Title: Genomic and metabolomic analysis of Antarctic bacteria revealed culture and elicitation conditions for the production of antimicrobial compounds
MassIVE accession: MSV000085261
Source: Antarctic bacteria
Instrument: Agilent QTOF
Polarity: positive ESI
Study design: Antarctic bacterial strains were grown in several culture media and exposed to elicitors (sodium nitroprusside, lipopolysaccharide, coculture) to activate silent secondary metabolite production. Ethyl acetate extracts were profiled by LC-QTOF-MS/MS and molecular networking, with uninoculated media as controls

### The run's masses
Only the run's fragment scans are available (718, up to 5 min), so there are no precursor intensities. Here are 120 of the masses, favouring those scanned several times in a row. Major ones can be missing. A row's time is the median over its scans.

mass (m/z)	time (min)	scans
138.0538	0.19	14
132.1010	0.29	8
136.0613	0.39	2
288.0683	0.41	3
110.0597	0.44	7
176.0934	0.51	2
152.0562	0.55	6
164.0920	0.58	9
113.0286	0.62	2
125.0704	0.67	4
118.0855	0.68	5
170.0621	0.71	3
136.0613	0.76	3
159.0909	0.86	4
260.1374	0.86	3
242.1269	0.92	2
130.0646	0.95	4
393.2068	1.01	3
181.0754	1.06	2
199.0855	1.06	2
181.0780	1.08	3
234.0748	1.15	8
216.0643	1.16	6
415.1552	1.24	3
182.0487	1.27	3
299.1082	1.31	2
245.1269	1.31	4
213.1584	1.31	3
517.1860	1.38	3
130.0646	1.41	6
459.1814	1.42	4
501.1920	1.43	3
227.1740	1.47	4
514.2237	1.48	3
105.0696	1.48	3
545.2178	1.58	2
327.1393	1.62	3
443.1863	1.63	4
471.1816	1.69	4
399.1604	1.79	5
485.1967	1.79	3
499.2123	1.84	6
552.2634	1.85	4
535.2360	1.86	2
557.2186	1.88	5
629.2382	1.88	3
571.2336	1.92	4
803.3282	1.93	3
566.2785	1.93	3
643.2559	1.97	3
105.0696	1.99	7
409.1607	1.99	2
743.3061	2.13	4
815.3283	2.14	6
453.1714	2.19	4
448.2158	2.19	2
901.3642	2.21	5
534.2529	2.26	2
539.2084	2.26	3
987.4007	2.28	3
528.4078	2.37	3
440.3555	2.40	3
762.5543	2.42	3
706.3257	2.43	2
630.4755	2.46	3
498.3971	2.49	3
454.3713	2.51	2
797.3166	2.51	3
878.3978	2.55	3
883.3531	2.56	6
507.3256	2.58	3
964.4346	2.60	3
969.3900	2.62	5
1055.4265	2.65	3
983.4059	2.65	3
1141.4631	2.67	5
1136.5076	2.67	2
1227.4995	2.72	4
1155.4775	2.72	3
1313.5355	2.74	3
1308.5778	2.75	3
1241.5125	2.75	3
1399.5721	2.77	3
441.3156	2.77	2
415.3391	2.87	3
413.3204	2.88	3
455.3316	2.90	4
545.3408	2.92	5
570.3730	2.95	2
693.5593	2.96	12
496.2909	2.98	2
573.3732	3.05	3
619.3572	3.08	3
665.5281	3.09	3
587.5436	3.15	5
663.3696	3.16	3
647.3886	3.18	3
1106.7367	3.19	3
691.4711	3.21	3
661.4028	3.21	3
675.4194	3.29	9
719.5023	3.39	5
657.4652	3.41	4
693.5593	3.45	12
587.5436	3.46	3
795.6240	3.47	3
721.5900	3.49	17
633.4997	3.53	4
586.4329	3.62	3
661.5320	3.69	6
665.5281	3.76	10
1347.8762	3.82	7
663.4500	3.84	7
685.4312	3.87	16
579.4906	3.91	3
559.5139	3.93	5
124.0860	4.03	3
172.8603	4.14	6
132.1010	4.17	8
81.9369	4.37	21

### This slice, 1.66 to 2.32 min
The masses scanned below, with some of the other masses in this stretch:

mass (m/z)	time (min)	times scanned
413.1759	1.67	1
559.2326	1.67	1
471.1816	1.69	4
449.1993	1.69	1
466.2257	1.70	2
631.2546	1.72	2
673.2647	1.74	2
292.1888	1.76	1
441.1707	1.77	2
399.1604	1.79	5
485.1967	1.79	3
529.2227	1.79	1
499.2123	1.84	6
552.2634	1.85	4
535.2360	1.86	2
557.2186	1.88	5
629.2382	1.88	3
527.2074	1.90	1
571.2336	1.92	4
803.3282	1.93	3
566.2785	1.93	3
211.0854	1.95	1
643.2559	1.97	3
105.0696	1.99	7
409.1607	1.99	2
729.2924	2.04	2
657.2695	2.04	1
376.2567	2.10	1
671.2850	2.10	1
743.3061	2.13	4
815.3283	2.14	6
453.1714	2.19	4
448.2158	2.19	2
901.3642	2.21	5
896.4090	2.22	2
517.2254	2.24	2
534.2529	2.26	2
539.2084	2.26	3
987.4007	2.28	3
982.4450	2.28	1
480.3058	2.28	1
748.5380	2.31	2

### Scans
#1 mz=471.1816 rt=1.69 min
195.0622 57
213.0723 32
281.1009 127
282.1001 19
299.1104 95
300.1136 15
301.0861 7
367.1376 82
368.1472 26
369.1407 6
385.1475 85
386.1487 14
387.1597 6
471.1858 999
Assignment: [M+Na]+ of C20H32O11, probably CC(O)CC(=O)OC(C)CC(=O)OC(C)CC(=O)OC(C)CC(=O)OC(C)CC(=O)O. Estimated probability 0.77. Likely class: Carboxylic acids and derivatives.
Peaks: 471.1858 precursor; 387.1597 C16H28NaO9+; 301.0861 C11H18NaO8+; 213.0723 C8H14NaO5+; 195.0622 C8H12NaO4+
Ranked candidates for C20H32O11 [M+Na]+: CC(O)CC(=O)OC(C)CC(=O)OC(C)CC(=O)OC(C)CC(=O)OC(C)CC(=O)O (77%); none of these (23%)

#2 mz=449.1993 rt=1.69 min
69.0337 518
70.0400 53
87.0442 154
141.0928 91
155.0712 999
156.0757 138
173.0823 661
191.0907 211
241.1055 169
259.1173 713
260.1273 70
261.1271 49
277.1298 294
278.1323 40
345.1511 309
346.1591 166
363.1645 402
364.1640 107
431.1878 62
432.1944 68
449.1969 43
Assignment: Appears at about the same time as scan 1, and together they fit one molecule, C20H32O11, as [M+Na]+ there and [M+H]+ here. [M+H]+ of C20H32O11; best candidate, uncertain: CC(O)CC(=O)OC(C)CC(=O)OC(C)CC(=O)OC(C)CC(=O)OC(C)CC(=O)O. Estimated probability 0.65. Likely class: Carboxylic acids and derivatives.
Peaks: 449.1969 precursor; 431.1878 C20H31O10+; 363.1645 C16H27O9+; 345.1511 C16H25O8+; 277.1298 C12H21O7+; 259.1173 C12H19O6+; 241.1055 C12H17O5+; 191.0907 C8H15O5+; 155.0712 C8H11O3+; 87.0442 C4H7O2+; 69.0337 C4H5O+
Ranked candidates for C20H32O11 [M+H]+: CC(O)CC(=O)OC(C)CC(=O)OC(C)CC(=O)OC(C)CC(=O)OC(C)CC(=O)O (65%); none of these (35%)

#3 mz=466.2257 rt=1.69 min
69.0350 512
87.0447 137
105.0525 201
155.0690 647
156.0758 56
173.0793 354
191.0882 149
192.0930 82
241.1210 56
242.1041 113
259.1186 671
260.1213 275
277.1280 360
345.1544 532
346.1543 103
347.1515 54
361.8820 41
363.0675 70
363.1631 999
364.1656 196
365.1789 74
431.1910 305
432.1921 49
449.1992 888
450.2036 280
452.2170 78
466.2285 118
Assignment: Appears at about the same time as scan 1, and together they fit one molecule, C20H32O11, as [M+Na]+ there and [M+NH4]+ here. [M+NH4]+ of C20H32O11; best candidate, uncertain: CC(O)CC(=O)OC(C)CC(=O)OC(C)CC(=O)OC(C)CC(=O)OC(C)CC(=O)O. Estimated probability 0.62. Likely class: Carboxylic acids and derivatives. A better scan would help confirm this.
Peaks: 466.2285 precursor; 449.1992 C20H33O11+; 431.1910 C20H31O10+; 365.1789 C16H29O9+; 363.1631 C16H27O9+; 347.1515 C12H27O11+; 345.1544 C16H25O8+; 277.1280 C12H21O7+; 259.1186 C12H19O6+; 241.1210 C16H17O2+; 173.0793 C8H13O4+; 155.0690 C8H11O3+; 87.0447 C4H7O2+
Ranked candidates for C20H32O11 [M+NH4]+: CC(O)CC(=O)OC(C)CC(=O)OC(C)CC(=O)OC(C)CC(=O)OC(C)CC(=O)O (62%); none of these (38%)

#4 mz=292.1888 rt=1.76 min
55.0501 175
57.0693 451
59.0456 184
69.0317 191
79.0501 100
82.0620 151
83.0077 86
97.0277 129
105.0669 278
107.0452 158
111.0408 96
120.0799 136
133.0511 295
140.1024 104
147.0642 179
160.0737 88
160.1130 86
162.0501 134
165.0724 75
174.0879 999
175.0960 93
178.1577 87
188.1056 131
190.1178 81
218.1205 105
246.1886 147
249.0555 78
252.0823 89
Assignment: Tentative composition C17H26NO3+. A better scan would help confirm this. Some main peaks are unassigned, so the spectrum may be mixed.

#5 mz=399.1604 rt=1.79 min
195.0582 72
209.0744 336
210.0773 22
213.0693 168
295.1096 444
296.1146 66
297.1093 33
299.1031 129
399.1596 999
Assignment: Ion formula C17H28NaO9+; adduct and structure open. A better scan would help confirm this.

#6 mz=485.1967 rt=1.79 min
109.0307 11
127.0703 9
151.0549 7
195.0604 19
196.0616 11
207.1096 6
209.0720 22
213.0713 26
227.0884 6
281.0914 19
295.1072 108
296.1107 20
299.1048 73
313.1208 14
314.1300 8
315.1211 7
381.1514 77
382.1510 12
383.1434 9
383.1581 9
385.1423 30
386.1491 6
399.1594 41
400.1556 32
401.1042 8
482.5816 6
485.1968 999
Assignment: Ion formula C21H34NaO11+; adduct and structure open. A better scan would help confirm this.

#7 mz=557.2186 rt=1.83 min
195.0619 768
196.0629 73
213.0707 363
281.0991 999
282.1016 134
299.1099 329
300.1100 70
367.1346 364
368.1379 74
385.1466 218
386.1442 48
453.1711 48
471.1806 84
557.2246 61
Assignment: [M+Na]+ of C24H38O13, probably CC(O)CC(=O)OC(C)CC(=O)OC(C)CC(=O)OC(C)CC(=O)OC(C)CC(=O)OC(C)CC(=O)O. Estimated probability 0.78. Likely class: Carboxylic acids and derivatives.
Peaks: 557.2246 precursor; 195.0619 C8H12NaO4+
Ranked candidates for C24H38O13 [M+Na]+: CC(O)CC(=O)OC(C)CC(=O)OC(C)CC(=O)OC(C)CC(=O)OC(C)CC(=O)OC(C)CC(=O)O (78%); none of these (22%)

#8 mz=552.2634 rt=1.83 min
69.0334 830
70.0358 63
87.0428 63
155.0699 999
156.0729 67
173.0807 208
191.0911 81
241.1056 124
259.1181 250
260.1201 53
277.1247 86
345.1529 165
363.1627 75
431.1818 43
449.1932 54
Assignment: Elutes with scan 7, and together they fit one molecule, C24H38O13, as [M+Na]+ there and [M+NH4]+ here. [M+NH4]+ of C24H38O13, probably CC(O)CC(=O)OC(C)CC(=O)OC(C)CC(=O)OC(C)CC(=O)OC(C)CC(=O)OC(C)CC(=O)O. Estimated probability 0.77. Likely class: Carboxylic acids and derivatives.
Peaks: 363.1627 C16H27O9+; 345.1529 C16H25O8+; 277.1247 C12H21O7+; 259.1181 C12H19O6+; 241.1056 C12H17O5+; 191.0911 C8H15O5+; 173.0807 C8H13O4+; 155.0699 C8H11O3+; 87.0428 C4H7O2+; 69.0334 C4H5O+
Ranked candidates for C24H38O13 [M+NH4]+: CC(O)CC(=O)OC(C)CC(=O)OC(C)CC(=O)OC(C)CC(=O)OC(C)CC(=O)OC(C)CC(=O)O (77%); none of these (23%)

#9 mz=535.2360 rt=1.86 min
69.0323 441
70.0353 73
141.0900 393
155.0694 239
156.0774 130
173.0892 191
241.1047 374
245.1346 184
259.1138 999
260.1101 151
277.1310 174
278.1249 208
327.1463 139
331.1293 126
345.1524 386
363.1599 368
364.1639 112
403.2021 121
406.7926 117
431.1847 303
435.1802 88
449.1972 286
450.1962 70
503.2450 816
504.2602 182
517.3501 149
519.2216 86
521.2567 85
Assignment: Elutes with scan 7, and the two masses fit one molecule, C24H38O13, as [M+Na]+ there and [M+H]+ here. That would make the ion C24H39O13+.

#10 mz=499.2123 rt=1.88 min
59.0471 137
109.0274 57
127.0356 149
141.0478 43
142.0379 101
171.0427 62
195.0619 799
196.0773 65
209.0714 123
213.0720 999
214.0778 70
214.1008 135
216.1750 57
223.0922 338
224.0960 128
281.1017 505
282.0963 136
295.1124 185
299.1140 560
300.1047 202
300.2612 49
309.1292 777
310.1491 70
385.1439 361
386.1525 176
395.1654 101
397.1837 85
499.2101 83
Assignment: Ion C22H36NaO11+, likely [M+Na]+ of C22H36O11; structure open. Estimated probability 0.93. Likely class: Carboxylic acids and derivatives.
Peaks: 499.2101 precursor; 385.1439 C16H26NaO9+; 299.1140 C14H19O7+; 295.1124 C13H20NaO6+; 281.1017 C14H17O6+; 223.0922 C10H16NaO4+; 213.0720 C8H14NaO5+; 195.0619 C8H12NaO4+; 127.0356 C4H8NaO3+; 109.0274 C6H5O2+
Ranked candidates for C22H36O11 [M+Na]+: CCOC(=O)CC(C)OC(=O)CC(C)OC(=O)CC(C)OC(=O)CC(C)OC(=O)CC(C)O (in silico) (20%); none of these (80%)

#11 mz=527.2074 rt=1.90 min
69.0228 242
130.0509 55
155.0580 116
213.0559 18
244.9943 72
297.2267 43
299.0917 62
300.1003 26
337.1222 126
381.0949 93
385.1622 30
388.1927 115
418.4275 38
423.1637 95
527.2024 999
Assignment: Ion formula C23H36NaO12+; adduct and structure open. Another ion of the same compound would help confirm this.

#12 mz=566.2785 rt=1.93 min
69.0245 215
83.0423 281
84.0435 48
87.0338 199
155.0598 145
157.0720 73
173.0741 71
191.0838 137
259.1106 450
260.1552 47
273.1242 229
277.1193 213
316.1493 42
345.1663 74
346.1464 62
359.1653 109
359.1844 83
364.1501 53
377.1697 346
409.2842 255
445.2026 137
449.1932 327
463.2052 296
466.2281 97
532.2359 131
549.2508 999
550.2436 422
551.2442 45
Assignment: Ion formula C25H44NO13+; adduct and structure open. Estimated probability 0.97. Likely class: Carboxylic acids and derivatives. A better scan would help confirm this.
Peaks: 550.2436 C24H40NO13+; 549.2508 C25H41O13+; 532.2359 C24H38NO12+; 466.2281 C20H36NO11+; 445.2026 C21H33O10+; 359.1653 C17H27O8+; 346.1464 C15H24NO8+; 277.1193 C19H17O2+; 273.1242 C20H17O+; 259.1106 C19H15O+; 191.0838 C15H11+

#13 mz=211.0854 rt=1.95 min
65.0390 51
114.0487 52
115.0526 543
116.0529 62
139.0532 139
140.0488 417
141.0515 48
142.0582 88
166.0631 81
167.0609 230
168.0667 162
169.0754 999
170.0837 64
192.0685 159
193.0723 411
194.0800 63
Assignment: Ion C13H11N2O+, likely [M+H]+ of C13H10N2O; structure open. Estimated probability 0.88.
Peaks: 169.0754 C11H9N2+; 167.0609 C11H7N2+; 166.0631 C12H8N+; 140.0488 C10H6N+; 139.0532 C11H7+; 115.0526 C9H7+; 65.0390 C5H5+

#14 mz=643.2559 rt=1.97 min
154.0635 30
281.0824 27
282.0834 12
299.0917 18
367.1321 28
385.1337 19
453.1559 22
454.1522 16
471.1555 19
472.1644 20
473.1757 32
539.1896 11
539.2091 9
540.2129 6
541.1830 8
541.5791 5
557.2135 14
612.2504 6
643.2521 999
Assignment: [M+Na]+ of C28H44O15, probably CC(O)CC(=O)OC(C)CC(=O)OC(C)CC(=O)OC(C)CC(=O)OC(C)CC(=O)OC(C)CC(=O)OC(C)CC(=O)O. Estimated probability 0.75. Likely class: Carboxylic acids and derivatives. A better scan would help confirm this.
Peaks: 643.2521 precursor; 557.2135 C24H38NaO13+; 541.1830 C23H34NaO13+; 473.1757 C25H29O9+; 367.1321 C16H24NaO8+; 299.0917 C17H15O5+
Ranked candidates for C28H44O15 [M+Na]+: CC(O)CC(=O)OC(C)CC(=O)OC(C)CC(=O)OC(C)CC(=O)OC(C)CC(=O)OC(C)CC(=O)OC(C)CC(=O)O (75%); none of these (25%)

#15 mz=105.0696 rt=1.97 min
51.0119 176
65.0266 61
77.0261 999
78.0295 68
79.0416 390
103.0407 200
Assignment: Tentative composition C8H9+. A better scan would help confirm this. Some main peaks are unassigned, so the spectrum may be mixed.

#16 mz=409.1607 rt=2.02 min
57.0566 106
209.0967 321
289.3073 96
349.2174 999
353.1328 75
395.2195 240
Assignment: Tentative composition C22H26NaO6+. A better scan would help confirm this.

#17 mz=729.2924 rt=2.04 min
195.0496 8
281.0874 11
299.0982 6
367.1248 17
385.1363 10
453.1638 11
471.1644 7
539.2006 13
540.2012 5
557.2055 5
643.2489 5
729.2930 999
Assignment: Ion C32H50NaO17+, likely [M+Na]+ of C32H50O17; structure open. A better scan would help confirm this. Estimated probability 0.82.
Peaks: 729.2930 precursor; 643.2489 C28H44NaO15+; 539.2006 C22H35O15+; 367.1248 C14H23O11+; 299.0982 C10H19O10+; 281.0874 C10H17O9+; 195.0496 C6H11O7+
Ranked candidates for C32H50O17 [M+Na]+: CC(O)CC(=O)OC(C)CC(=O)OC(C)CC(=O)OC(C)CC(=O)OC(C)CC(=O)OC(C)CC(=O)OC(C)CC(=O)OC(C)CC(=O)O (in silico) (17%); none of these (83%)

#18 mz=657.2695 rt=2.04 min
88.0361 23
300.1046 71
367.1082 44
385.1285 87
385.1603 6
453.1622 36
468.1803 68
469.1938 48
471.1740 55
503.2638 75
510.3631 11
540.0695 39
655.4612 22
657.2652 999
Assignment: Ion C29H46NaO15+, likely [M+Na]+ of C29H46O15; structure open. Estimated probability 0.74. Likely class: Carboxylic acids and derivatives. Another ion of the same compound would help confirm this.
Peaks: 657.2652 precursor; 471.1740 C18H31O14+; 469.1938 C19H33O13+; 453.1622 C18H29O13+; 385.1603 C20H26NaO6+; 385.1285 C12H26NaO12+; 367.1082 C10H23O14+

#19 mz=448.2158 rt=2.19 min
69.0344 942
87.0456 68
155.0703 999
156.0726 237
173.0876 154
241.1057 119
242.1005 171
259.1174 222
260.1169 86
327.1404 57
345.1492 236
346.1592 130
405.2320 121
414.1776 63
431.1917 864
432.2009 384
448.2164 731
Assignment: Ion C20H34NO10+, likely [M+NH4]+ of C20H30O10; structure open. Estimated probability 0.93. Likely class: Carboxylic acids and derivatives.
Peaks: 448.2164 precursor; 431.1917 C20H31O10+; 414.1776 C19H28NO9+; 327.1404 C16H23O7+; 259.1174 C12H19O6+; 242.1005 C11H16NO5+; 241.1057 C12H17O5+; 155.0703 C8H11O3+; 69.0344 C4H5O+
Ranked candidates for C20H30O10 [M+NH4]+: CC1CC(=O)OC(C)CC(=O)OC(C)CC(=O)OC(C)CC(=O)OC(C)CC(=O)O1 (51%); none of these (49%)

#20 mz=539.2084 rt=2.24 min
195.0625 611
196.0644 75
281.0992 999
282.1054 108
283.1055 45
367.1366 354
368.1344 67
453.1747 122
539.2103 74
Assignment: Ion formula C24H36NaO12+; adduct and structure open. Estimated probability 1.00.
Peaks: 539.2103 precursor; 195.0625 C8H12NaO4+

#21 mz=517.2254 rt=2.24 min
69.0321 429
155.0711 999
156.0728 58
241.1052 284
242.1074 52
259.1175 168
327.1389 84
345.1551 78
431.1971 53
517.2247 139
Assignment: Ion C24H37O12+, likely [M+H]+ of C24H36O12; structure open. Estimated probability 0.93.
Peaks: 517.2247 precursor; 345.1551 C16H25O8+; 259.1175 C12H19O6+; 241.1052 C12H17O5+; 155.0711 C8H11O3+; 69.0321 C4H5O+
Ranked candidates: CC1CC(=O)OC(C)CC(=O)OC(C)CC(=O)OC(C)CC(=O)OC(C)CC(=O)OC(C)CC(=O)O1 as [M+H]+ (49%); CC(O)CC(=O)OC(C)CC(=O)OC(C)CC(=O)OC(C)CC(=O)OC(C)CC(=O)OC(C)CC(=O)O as [M+H-H2O]+ (13%); CCC1OC(=O)C(CC)OC(=O)C(CC)OC(=O)C(CC)OC(=O)C(CC)OC(=O)C(CC)OC1=O as [M+H]+ (3%); none of these (35%)

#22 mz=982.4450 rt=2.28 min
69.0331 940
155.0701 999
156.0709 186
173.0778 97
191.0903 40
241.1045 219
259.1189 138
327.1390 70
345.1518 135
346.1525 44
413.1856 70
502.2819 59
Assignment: Ion C44H72NO23+, likely [M+NH4]+ of C44H68O23; structure open. Estimated probability 0.90.
Peaks: 413.1856 C31H25O+; 345.1518 C16H25O8+; 327.1390 C23H19O2+; 241.1045 C12H17O5+; 191.0903 C8H15O5+; 155.0701 C8H11O3+; 69.0331 C4H5O+
Ranked candidates for C44H68O23 [M+NH4]+: CC(O)CC(=O)OC(C)CC(=O)OC(C)CC(=O)OC(C)CC(=O)OC(C)CC(=O)OC(C)CC(=O)OC(C)CC(=O)OC(C)CC(=O)OC(C)CC(=O)OC(C)CC(=O)OC(C)CC(=O)O (in silico) (19%); none of these (81%)

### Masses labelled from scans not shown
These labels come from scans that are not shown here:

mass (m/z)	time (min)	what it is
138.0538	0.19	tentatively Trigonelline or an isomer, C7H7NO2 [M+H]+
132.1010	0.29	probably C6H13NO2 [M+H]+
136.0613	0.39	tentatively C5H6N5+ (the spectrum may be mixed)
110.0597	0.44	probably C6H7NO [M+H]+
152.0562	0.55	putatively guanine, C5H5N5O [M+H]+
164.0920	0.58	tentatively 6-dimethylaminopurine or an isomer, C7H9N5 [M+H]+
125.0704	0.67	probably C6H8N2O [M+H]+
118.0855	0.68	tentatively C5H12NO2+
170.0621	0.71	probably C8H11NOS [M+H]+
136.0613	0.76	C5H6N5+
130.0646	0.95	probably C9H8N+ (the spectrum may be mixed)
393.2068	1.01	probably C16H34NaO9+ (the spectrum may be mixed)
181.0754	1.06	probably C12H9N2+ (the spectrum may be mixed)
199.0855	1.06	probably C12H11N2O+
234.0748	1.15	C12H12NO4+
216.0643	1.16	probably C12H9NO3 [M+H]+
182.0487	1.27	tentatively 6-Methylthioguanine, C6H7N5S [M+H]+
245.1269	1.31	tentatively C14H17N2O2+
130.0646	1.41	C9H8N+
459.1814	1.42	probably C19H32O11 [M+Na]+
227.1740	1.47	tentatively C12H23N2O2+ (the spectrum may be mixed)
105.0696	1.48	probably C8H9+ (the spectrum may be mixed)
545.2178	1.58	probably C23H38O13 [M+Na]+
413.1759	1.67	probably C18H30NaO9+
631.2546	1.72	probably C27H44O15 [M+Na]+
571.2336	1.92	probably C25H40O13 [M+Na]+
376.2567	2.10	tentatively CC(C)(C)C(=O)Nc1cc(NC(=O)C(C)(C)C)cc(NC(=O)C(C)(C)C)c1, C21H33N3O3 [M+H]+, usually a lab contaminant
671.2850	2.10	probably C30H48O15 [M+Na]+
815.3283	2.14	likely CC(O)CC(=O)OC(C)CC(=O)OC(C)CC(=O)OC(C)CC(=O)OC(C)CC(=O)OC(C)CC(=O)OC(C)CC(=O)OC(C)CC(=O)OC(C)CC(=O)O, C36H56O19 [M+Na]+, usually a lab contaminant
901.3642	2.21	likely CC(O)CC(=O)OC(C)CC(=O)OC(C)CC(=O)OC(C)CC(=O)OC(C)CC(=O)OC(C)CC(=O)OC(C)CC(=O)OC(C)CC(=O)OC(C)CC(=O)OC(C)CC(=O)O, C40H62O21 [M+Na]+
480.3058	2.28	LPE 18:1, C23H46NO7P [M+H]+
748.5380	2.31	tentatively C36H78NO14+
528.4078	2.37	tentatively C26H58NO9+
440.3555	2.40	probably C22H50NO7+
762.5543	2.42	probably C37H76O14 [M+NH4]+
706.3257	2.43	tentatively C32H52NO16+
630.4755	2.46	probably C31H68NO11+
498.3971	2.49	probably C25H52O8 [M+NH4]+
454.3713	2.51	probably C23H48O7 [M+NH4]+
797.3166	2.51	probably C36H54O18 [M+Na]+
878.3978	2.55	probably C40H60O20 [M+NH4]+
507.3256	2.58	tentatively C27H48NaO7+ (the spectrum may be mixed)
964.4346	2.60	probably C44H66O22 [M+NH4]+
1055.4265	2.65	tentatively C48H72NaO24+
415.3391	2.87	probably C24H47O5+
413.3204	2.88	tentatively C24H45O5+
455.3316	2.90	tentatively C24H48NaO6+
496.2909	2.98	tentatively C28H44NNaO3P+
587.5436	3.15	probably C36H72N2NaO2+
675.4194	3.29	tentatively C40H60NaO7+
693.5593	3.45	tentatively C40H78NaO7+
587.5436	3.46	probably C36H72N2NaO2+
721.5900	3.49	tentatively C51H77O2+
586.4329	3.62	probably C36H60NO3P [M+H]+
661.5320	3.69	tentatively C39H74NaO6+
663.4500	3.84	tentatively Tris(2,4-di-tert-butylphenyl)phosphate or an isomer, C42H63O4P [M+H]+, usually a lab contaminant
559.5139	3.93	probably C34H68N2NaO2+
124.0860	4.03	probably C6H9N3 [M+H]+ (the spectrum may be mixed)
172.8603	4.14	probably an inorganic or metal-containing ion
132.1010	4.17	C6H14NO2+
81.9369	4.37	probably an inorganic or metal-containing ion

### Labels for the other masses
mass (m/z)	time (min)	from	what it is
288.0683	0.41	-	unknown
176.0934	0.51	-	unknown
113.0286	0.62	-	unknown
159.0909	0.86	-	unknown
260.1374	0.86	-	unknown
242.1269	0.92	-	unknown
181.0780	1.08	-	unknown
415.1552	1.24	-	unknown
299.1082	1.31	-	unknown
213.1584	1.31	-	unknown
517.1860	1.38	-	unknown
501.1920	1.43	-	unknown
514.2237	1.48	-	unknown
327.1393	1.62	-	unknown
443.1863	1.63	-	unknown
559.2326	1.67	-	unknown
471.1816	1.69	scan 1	likely CC(O)CC(=O)OC(C)CC(=O)OC(C)CC(=O)OC(C)CC(=O)OC(C)CC(=O)O, C20H32O11 [M+Na]+
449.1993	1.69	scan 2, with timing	probably [M+H]+ of the molecule that gives 471.1816 (C20H32O11)
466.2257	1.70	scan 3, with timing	probably [M+NH4]+ of the molecule that gives 471.1816 (C20H32O11)
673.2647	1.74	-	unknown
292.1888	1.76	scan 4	tentatively C17H26NO3+ (the spectrum may be mixed)
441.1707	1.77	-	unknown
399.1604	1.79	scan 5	probably C17H28NaO9+
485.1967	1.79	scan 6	probably C21H34NaO11+
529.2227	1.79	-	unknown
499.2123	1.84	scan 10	probably C22H36O11 [M+Na]+
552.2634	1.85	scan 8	likely CC(O)CC(=O)OC(C)CC(=O)OC(C)CC(=O)OC(C)CC(=O)OC(C)CC(=O)OC(C)CC(=O)O, C24H38O13 [M+NH4]+, usually a lab contaminant
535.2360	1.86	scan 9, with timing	probably [M+H]+ of the molecule that gives 552.2634 (C24H38O13), usually a lab contaminant
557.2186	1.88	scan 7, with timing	probably [M+Na]+ of the molecule that gives 552.2634 (C24H38O13), usually a lab contaminant
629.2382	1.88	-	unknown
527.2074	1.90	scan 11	probably C23H36NaO12+
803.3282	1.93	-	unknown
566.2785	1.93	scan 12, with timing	probably [M+NH4]+ of the molecule that gives 571.2336 (C25H40O13)
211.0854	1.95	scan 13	probably C13H10N2O [M+H]+
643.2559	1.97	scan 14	likely CC(O)CC(=O)OC(C)CC(=O)OC(C)CC(=O)OC(C)CC(=O)OC(C)CC(=O)OC(C)CC(=O)OC(C)CC(=O)O, C28H44O15 [M+Na]+, usually a lab contaminant
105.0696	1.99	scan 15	tentatively C8H9+ (the spectrum may be mixed)
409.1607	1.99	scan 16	tentatively C22H26NaO6+
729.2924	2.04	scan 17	probably C32H50O17 [M+Na]+
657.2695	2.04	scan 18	probably C29H46O15 [M+Na]+
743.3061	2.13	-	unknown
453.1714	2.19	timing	probably [M+Na]+ of the molecule that gives 448.2158 (C20H30O10)
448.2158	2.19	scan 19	probably C20H30O10 [M+NH4]+
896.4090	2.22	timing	probably [M+NH4]+ of the molecule that gives 901.3642 (C40H62O21)
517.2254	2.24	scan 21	probably C24H36O12 [M+H]+
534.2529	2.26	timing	probably [M+NH4]+ of the molecule that gives 517.2254 (C24H36O12)
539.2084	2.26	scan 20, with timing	probably [M+Na]+ of the molecule that gives 517.2254 (C24H36O12)
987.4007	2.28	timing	probably [M+Na]+ of the molecule that gives 982.4450 (C44H68O23)
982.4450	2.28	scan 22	probably C44H68O23 [M+NH4]+
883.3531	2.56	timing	probably [M+Na]+ of the molecule that gives 878.3978 (C40H60O20)
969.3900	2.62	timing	probably [M+Na]+ of the molecule that gives 964.4346 (C44H66O22)
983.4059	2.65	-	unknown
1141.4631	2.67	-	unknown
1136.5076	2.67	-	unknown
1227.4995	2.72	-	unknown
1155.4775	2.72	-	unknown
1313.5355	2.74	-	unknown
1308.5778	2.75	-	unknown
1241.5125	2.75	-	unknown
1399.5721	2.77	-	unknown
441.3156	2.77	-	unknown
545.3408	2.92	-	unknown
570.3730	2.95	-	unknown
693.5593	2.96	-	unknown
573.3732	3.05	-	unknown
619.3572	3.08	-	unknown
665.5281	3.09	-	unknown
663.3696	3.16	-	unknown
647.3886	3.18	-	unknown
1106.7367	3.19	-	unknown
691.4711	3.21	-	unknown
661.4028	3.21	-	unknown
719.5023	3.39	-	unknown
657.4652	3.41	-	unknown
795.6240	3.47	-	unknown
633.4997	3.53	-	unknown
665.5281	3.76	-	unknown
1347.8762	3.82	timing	probably [2M+Na]+ of the molecule that gives 663.4500 (tentatively Tris(2,4-di-tert-butylphenyl)phosphate or an isomer), usually a lab contaminant
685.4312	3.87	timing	probably [M+Na]+ of the molecule that gives 663.4500 (tentatively Tris(2,4-di-tert-butylphenyl)phosphate or an isomer), usually a lab contaminant
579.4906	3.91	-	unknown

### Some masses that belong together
- At 1.69 min, 3 masses probably come from one molecule, likely CC(O)CC(=O)OC(C)CC(=O)OC(C)CC(=O)OC(C)CC(=O)OC(C)CC(=O)O (C20H32O11): 471.1816 [M+Na]+, 449.1993 [M+H]+ and 466.2257 [M+NH4]+.
- At 1.85 min, 3 masses probably come from one molecule, likely CC(O)CC(=O)OC(C)CC(=O)OC(C)CC(=O)OC(C)CC(=O)OC(C)CC(=O)OC(C)CC(=O)O (C24H38O13), usually a lab contaminant: 552.2634 [M+NH4]+, 535.2360 [M+H]+ and 557.2186 [M+Na]+.
- At 1.92 min, 2 masses probably come from one molecule, C25H40O13: 571.2336 [M+Na]+ and 566.2785 [M+NH4]+.
- At 2.19 min, 2 masses probably come from one molecule, C20H30O10: 448.2158 [M+NH4]+ and 453.1714 [M+Na]+.
- At 2.21 min, 2 masses probably come from one molecule, likely CC(O)CC(=O)OC(C)CC(=O)OC(C)CC(=O)OC(C)CC(=O)OC(C)CC(=O)OC(C)CC(=O)OC(C)CC(=O)OC(C)CC(=O)OC(C)CC(=O)OC(C)CC(=O)O (C40H62O21): 901.3642 [M+Na]+ and 896.4090 [M+NH4]+.
- At 2.24 min, 3 masses probably come from one molecule, C24H36O12: 517.2254 [M+H]+, 539.2084 [M+Na]+ and 534.2529 [M+NH4]+.
- At 2.28 min, 2 masses probably come from one molecule, C44H68O23: 982.4450 [M+NH4]+ and 987.4007 [M+Na]+.
- At 2.55 min, 2 masses probably come from one molecule, C40H60O20: 878.3978 [M+NH4]+ and 883.3531 [M+Na]+.
- At 2.60 min, 2 masses probably come from one molecule, C44H66O22: 964.4346 [M+NH4]+ and 969.3900 [M+Na]+.
- At 3.84 min, 3 masses probably come from one molecule, tentatively Tris(2,4-di-tert-butylphenyl)phosphate or an isomer (C42H63O4P), usually a lab contaminant: 663.4500 [M+H]+, 685.4312 [M+Na]+ and 1347.8762 [2M+Na]+.